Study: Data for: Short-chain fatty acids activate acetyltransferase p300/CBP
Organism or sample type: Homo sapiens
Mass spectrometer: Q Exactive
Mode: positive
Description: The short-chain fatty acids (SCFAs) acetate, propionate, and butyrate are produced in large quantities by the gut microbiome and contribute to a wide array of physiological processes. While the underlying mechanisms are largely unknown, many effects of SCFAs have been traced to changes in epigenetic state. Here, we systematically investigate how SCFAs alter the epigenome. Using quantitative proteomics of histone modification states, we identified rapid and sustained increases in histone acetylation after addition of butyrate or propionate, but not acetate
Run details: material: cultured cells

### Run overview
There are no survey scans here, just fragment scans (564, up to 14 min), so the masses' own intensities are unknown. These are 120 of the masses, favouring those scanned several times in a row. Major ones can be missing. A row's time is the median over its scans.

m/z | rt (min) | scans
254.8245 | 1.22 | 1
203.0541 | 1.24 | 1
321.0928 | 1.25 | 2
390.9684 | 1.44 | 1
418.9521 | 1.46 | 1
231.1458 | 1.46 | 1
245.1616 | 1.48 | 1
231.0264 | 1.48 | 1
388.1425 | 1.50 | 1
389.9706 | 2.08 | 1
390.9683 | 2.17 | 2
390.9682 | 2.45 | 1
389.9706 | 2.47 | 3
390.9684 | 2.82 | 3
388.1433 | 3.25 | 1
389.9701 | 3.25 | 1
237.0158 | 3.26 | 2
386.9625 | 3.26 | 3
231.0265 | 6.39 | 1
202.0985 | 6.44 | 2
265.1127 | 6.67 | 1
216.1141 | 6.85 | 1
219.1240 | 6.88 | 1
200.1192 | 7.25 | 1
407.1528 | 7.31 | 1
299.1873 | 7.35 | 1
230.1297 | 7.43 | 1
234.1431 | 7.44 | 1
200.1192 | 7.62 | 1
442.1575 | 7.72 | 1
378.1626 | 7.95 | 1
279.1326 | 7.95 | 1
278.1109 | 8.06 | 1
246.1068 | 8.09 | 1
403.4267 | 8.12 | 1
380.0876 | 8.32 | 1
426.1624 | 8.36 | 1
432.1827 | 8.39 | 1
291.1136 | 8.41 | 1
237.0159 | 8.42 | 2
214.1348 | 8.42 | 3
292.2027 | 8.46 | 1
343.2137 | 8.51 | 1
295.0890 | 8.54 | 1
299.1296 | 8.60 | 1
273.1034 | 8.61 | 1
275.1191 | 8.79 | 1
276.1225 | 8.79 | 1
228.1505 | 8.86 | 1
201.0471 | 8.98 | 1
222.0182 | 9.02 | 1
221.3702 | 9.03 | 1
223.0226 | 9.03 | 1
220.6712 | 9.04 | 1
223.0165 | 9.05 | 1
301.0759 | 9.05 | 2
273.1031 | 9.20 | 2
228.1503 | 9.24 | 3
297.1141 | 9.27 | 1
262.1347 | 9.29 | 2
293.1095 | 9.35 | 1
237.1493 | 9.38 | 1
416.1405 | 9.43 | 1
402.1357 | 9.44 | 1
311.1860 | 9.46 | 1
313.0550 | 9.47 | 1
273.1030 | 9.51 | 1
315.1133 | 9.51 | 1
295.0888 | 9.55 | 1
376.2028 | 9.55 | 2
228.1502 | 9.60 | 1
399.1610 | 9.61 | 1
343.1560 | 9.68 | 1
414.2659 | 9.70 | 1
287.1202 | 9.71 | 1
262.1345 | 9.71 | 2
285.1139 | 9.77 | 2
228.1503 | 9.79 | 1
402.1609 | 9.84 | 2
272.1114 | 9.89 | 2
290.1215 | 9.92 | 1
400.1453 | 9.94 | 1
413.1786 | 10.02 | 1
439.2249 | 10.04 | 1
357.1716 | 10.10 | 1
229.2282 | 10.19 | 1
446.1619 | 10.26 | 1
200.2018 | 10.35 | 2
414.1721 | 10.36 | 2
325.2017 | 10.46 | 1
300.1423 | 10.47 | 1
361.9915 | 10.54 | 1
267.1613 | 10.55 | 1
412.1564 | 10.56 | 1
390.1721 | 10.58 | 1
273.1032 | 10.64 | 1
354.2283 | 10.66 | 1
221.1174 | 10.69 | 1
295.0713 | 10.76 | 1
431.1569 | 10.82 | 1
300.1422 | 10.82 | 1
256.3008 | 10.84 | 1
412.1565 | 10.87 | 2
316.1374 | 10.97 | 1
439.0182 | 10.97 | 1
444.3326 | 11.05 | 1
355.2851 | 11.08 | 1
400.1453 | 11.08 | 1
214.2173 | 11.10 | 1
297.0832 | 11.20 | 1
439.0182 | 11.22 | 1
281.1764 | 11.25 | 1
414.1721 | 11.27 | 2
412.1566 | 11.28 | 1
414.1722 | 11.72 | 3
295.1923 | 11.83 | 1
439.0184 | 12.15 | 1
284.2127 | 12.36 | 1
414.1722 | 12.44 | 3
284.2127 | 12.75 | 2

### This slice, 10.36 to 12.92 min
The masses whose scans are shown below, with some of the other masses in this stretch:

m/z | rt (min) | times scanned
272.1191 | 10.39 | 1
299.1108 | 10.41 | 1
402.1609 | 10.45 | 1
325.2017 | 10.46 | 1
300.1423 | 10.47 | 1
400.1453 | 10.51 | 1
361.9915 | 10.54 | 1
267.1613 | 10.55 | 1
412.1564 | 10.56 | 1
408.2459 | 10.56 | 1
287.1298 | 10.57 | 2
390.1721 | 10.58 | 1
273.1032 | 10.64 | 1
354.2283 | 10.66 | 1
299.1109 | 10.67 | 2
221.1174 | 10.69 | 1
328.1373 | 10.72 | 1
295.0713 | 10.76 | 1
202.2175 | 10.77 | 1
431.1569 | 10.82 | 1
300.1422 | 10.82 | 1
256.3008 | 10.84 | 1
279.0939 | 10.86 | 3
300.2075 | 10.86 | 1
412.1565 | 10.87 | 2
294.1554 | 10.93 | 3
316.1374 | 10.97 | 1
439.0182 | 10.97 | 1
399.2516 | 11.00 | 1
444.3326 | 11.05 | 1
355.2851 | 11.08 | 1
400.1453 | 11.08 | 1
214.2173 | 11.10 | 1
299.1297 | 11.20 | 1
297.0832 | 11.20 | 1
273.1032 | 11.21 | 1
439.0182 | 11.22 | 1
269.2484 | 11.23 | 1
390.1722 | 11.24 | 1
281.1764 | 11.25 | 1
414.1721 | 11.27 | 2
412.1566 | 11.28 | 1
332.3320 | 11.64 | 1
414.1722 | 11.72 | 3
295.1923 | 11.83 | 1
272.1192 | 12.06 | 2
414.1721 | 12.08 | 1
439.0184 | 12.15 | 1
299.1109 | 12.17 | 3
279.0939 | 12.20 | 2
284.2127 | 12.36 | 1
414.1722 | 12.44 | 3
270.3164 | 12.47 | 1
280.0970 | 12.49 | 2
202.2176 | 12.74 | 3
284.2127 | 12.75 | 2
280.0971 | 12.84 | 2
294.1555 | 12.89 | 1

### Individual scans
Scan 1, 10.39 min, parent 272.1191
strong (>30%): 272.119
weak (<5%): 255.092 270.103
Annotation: Ion C18H14N3+, likely [M+H]+ of C18H13N3; structure open.

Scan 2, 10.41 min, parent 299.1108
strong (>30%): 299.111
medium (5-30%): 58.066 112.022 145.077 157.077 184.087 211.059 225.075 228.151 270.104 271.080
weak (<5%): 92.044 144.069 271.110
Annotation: Best ion formula, uncertain: C12H20NaO7+.

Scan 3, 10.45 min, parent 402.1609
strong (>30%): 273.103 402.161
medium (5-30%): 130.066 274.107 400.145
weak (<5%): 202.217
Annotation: By mass alone: 130.066 C9H8N+. No formula scored well. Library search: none.

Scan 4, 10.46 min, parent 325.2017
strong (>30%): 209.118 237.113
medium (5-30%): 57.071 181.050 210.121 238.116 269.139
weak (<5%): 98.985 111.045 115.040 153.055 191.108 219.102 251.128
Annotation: Ion C18H29O5+, likely [M+H]+ of C18H28O5; structure open.
Annotated peaks:
m/z 269.139 C14H21O5+ loss of C4H8
m/z 251.128 C14H19O4+ loss of C4H10O
m/z 237.113 C13H17O4+ loss of C5H12O
m/z 209.118 C12H17O3+ loss of C6H12O2
m/z 181.050 C9H9O4+ loss of C9H20O
m/z 57.071 C4H9+

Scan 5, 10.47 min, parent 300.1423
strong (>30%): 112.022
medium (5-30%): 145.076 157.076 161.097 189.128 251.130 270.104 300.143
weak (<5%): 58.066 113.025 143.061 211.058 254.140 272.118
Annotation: Formula candidates: C18H22NOS+ 0.51. Top candidate: [M+H]+ of C18H21NOS. Under C18H22NOS+: fragments: 211.058 C14H11S+, 189.128 C13H17O+, 161.097 C11H13O+, 112.022 C5H6NS+. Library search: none.

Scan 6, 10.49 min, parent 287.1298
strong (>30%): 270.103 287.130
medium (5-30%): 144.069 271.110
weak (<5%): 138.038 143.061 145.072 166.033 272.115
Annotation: Best ion formula, uncertain: C18H15N4+.
Annotated peaks:
m/z 287.130 precursor
m/z 270.103 C18H12N3+ loss of NH3
m/z 144.069 C9H8N2+•
Candidates for C18H14N4 [M+H]+, with the chance of each:
Nc1ccc(-c2ccc(N)c3cccnc23)c2ncccc12 (in silico) 11%
other 89%

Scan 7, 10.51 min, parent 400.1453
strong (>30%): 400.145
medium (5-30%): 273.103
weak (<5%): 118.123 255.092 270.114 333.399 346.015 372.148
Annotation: By mass alone: 118.123 C6H16NO+. Formula candidates: C27H18N3O+ 0.12. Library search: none.

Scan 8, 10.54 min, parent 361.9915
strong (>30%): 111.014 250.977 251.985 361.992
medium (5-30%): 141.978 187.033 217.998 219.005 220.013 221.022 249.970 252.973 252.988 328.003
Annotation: Formula candidates: C14H8N3O5S2+ 0.12. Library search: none.

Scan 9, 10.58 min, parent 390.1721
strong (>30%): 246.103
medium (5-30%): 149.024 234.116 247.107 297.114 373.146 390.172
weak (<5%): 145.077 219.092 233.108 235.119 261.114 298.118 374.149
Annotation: Best ion formula, uncertain: C25H20N5+.
Annotated peaks:
m/z 390.172 precursor
m/z 373.146 C25H17N4+ loss of NH3
m/z 297.114 C19H13N4+ loss of C6H7N
m/z 261.114 C16H13N4+ loss of C9H7N
m/z 246.103 C16H12N3+ loss of C9H8N2
m/z 234.116 C16H14N2+•

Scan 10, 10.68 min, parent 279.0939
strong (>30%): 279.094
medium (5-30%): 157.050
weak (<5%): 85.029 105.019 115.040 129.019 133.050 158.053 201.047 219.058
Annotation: Best ion formula, uncertain: C18H16OP+.

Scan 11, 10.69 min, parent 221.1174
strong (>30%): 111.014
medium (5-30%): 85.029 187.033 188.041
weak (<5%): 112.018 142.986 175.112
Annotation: Composition C13H17O3+; not identified further. A better scan would help confirm this.

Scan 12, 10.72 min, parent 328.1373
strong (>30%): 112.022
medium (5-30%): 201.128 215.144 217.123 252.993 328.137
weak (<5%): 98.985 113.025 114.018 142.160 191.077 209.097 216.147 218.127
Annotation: Formula candidates: C19H22NO2S+ 0.78. Top candidate: [M+H]+ of C19H21NO2S. Under C19H22NO2S+: assigned product ions: 217.123 C14H17O2+, 215.144 C15H19O+, 209.097 C15H13O+, 201.128 C14H17O+, 112.022 C5H6NS+. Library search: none.

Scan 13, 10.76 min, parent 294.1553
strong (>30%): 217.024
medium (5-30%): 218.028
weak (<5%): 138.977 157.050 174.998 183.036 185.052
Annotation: Composition C12H24NO7+; not identified further. A better scan would help confirm this. Some main peaks are unassigned, so the spectrum may be mixed.

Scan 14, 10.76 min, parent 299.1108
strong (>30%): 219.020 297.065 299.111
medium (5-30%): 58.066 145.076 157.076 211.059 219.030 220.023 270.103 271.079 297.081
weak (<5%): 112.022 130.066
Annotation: Best ion formula, uncertain: C12H20NaO7+.

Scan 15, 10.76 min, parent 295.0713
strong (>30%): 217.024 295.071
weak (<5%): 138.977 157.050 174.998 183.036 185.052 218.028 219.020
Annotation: [M+H]+ of C18H15PS, probably Triphenylphosphine sulfide, S=P(c1ccccc1)(c1ccccc1)c1ccccc1. Class: Benzene and substituted derivatives.
Annotated peaks:
m/z 295.071 precursor
m/z 217.024 C12H10PS+ loss of C6H6
m/z 138.977 C6H4PS+ loss of C12H12
Candidates for C18H15PS [M+H]+, with the chance of each:
Triphenylphosphine sulfide, S=P(c1ccccc1)(c1ccccc1)c1ccccc1 84%
2-diphenylphosphanylbenzenethiol, Sc1ccccc1P(c1ccccc1)c1ccccc1 4%
other 12%

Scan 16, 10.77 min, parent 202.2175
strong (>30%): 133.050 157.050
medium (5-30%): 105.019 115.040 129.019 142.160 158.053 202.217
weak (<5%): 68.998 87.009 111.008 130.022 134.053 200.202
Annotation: Best ion formula, uncertain: C12H28NO+. This spectrum alone may not be enough to confirm it. Some main peaks are unassigned, so the spectrum may be mixed.

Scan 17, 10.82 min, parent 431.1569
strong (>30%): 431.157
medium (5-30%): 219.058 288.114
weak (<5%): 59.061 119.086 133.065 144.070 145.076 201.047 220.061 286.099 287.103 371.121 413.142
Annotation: By mass alone: 145.076 C9H9N2+, 119.086 C9H11+. No formula scored well. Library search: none.

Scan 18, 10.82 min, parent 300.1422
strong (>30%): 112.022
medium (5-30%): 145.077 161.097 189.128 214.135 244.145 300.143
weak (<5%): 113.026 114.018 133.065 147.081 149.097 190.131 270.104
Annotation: Formula candidates: C18H22NOS+ 0.59. Top candidate: [M+H]+ of C18H21NOS. Under C18H22NOS+: fragments: 189.128 C13H17O+, 161.097 C11H13O+, 112.022 C5H6NS+. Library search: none.

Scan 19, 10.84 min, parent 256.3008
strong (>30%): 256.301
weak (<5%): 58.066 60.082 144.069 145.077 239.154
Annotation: Composition C17H38N+; not identified further. A better scan would help confirm this.

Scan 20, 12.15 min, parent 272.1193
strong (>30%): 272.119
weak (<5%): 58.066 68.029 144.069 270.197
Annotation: Composition C18H14N3+; not identified further. A better scan would help confirm this.

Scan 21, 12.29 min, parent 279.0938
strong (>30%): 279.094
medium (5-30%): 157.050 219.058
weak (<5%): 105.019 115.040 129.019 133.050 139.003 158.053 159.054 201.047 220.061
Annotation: Best ion formula, uncertain: C18H16OP+.

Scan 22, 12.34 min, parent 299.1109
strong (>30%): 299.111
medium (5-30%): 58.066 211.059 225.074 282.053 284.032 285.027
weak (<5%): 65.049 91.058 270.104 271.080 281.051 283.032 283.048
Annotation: Composition C12H20NaO7+; not identified further.

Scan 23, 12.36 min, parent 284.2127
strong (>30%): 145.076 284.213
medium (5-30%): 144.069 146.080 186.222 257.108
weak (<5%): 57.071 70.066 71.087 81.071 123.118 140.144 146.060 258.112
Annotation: Formula candidates: C18H26N3+ 0.90. Top candidate: [M+H]+ of C18H25N3. Under C18H26N3+: peaks explained: 145.076 C9H9N2+, 81.071 C6H9+. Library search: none.

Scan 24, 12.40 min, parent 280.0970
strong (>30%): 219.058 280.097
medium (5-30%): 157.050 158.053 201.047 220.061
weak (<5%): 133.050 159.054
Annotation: Best ion formula, uncertain: C18H16OP+. What was isolated is the M+1 isotope of that ion.

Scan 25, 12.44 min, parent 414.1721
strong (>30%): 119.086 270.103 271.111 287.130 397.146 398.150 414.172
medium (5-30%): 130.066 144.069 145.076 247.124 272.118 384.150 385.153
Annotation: Mass differences fit NH3 to 397.146. Formula candidates: C24H26ClN3Na+ 0.63. Top candidate: [M+Na]+ of C24H26ClN3. Under C24H26ClN3Na+: assigned ions: 397.146 C24H23ClN2Na+, 287.130 C15H21ClN2Na+, 272.118 C15H20ClNNa+, 145.076 C9H9N2+, 130.066 C9H8N+, 119.086 C9H11+. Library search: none.

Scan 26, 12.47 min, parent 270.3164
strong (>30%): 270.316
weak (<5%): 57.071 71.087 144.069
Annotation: Composition C18H40N+; not identified further. Class: Organonitrogen compounds. A better scan would help confirm this.
Annotated peaks:
m/z 270.316 precursor
m/z 71.087 C5H11+ loss of C13H29N
m/z 57.071 C4H9+

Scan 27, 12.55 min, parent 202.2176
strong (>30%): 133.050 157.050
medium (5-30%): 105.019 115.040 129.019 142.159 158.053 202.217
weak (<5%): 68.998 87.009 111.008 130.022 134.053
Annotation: Best ion formula, uncertain: C12H28NO+. This spectrum alone may not be enough to confirm it. Some main peaks are unassigned, so the spectrum may be mixed.

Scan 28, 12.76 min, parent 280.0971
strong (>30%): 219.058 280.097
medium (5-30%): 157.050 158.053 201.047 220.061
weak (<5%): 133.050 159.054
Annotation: Best ion formula, uncertain: C18H16OP+. What was isolated is the M+1 isotope of that ion.

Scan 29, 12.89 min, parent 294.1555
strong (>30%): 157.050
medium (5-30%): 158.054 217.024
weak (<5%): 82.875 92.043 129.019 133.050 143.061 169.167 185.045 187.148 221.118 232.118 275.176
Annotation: [M+NH4]+ of C12H20O7, probably Triethyl citrate, CCOC(=O)CC(O)(CC(=O)OCC)C(=O)OCC. Class: Carboxylic acids and derivatives.
Annotated peaks:
m/z 157.050 C7H9O4+
Candidates for C12H20O7 [M+NH4]+, with the chance of each:
Triethyl citrate, CCOC(=O)CC(O)(CC(=O)OCC)C(=O)OCC 88%
other 12%

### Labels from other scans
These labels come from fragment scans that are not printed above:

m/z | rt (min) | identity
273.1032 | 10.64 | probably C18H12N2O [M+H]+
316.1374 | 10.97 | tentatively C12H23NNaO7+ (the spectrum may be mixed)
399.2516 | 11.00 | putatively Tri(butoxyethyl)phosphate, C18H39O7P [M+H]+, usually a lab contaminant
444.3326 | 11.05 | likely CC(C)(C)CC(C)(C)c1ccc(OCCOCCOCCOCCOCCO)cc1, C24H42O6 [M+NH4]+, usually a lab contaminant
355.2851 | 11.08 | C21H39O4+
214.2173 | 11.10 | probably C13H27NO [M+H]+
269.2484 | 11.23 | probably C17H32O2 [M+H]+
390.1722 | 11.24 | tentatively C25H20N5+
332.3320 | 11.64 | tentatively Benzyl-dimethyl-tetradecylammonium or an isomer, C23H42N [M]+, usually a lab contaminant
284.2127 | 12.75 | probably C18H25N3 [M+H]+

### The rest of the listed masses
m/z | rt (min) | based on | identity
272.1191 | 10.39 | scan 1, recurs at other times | probably C18H13N3 [M+H]+ (perhaps background, or a peak's tail)
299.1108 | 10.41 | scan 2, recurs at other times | tentatively C12H20NaO7+ (perhaps background, or a peak's tail)
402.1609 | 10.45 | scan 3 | unlabelled
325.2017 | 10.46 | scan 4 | probably C18H28O5 [M+H]+
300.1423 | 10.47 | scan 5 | unlabelled
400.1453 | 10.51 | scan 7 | unlabelled
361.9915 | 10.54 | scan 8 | unlabelled
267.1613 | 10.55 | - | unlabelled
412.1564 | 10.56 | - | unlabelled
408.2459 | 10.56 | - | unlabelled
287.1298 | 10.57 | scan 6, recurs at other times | tentatively C18H15N4+ (perhaps background, or a peak's tail)
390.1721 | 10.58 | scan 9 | tentatively C25H20N5+
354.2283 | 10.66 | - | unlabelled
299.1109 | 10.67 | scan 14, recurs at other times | tentatively C12H20NaO7+ (perhaps background, or a peak's tail)
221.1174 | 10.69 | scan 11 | probably C13H17O3+
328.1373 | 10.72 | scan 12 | unlabelled
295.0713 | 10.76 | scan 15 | likely Triphenylphosphine sulfide, C18H15PS [M+H]+, usually a lab contaminant
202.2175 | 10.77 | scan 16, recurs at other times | tentatively C12H28NO+ (the spectrum may be mixed) (perhaps background, or a peak's tail)
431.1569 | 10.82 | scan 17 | unlabelled
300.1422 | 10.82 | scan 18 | unlabelled
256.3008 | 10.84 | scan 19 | probably C17H38N+
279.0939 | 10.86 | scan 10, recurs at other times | tentatively C18H16OP+ (perhaps background, or a peak's tail)
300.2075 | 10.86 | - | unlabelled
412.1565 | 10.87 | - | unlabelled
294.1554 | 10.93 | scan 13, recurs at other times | probably C12H24NO7+ (the spectrum may be mixed) (perhaps background, or a peak's tail)
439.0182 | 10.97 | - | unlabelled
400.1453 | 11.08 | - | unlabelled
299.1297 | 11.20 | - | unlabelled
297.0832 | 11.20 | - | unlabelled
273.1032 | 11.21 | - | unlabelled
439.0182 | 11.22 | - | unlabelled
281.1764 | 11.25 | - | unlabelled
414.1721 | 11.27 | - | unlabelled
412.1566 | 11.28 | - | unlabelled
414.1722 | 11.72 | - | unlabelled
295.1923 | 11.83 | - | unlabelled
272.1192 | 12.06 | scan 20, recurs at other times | probably C18H14N3+ (perhaps background, or a peak's tail)
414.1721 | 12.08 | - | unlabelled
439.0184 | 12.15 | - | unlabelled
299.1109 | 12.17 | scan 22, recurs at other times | probably C12H20NaO7+ (perhaps background, or a peak's tail)
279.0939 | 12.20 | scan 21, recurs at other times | tentatively C18H16OP+ (perhaps background, or a peak's tail)
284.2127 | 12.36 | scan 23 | unlabelled
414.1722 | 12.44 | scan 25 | unlabelled
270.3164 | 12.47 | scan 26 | probably C18H40N+
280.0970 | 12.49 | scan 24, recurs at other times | perhaps an isotope peak of C18H16OP+ (perhaps background, or a peak's tail)
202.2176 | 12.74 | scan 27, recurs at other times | tentatively C12H28NO+ (the spectrum may be mixed) (perhaps background, or a peak's tail)
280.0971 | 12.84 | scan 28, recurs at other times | perhaps an isotope peak of C18H16OP+ (perhaps background, or a peak's tail)
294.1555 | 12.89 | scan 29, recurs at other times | likely Triethyl citrate, C12H20O7 [M+NH4]+, usually a lab contaminant (perhaps background, or a peak's tail)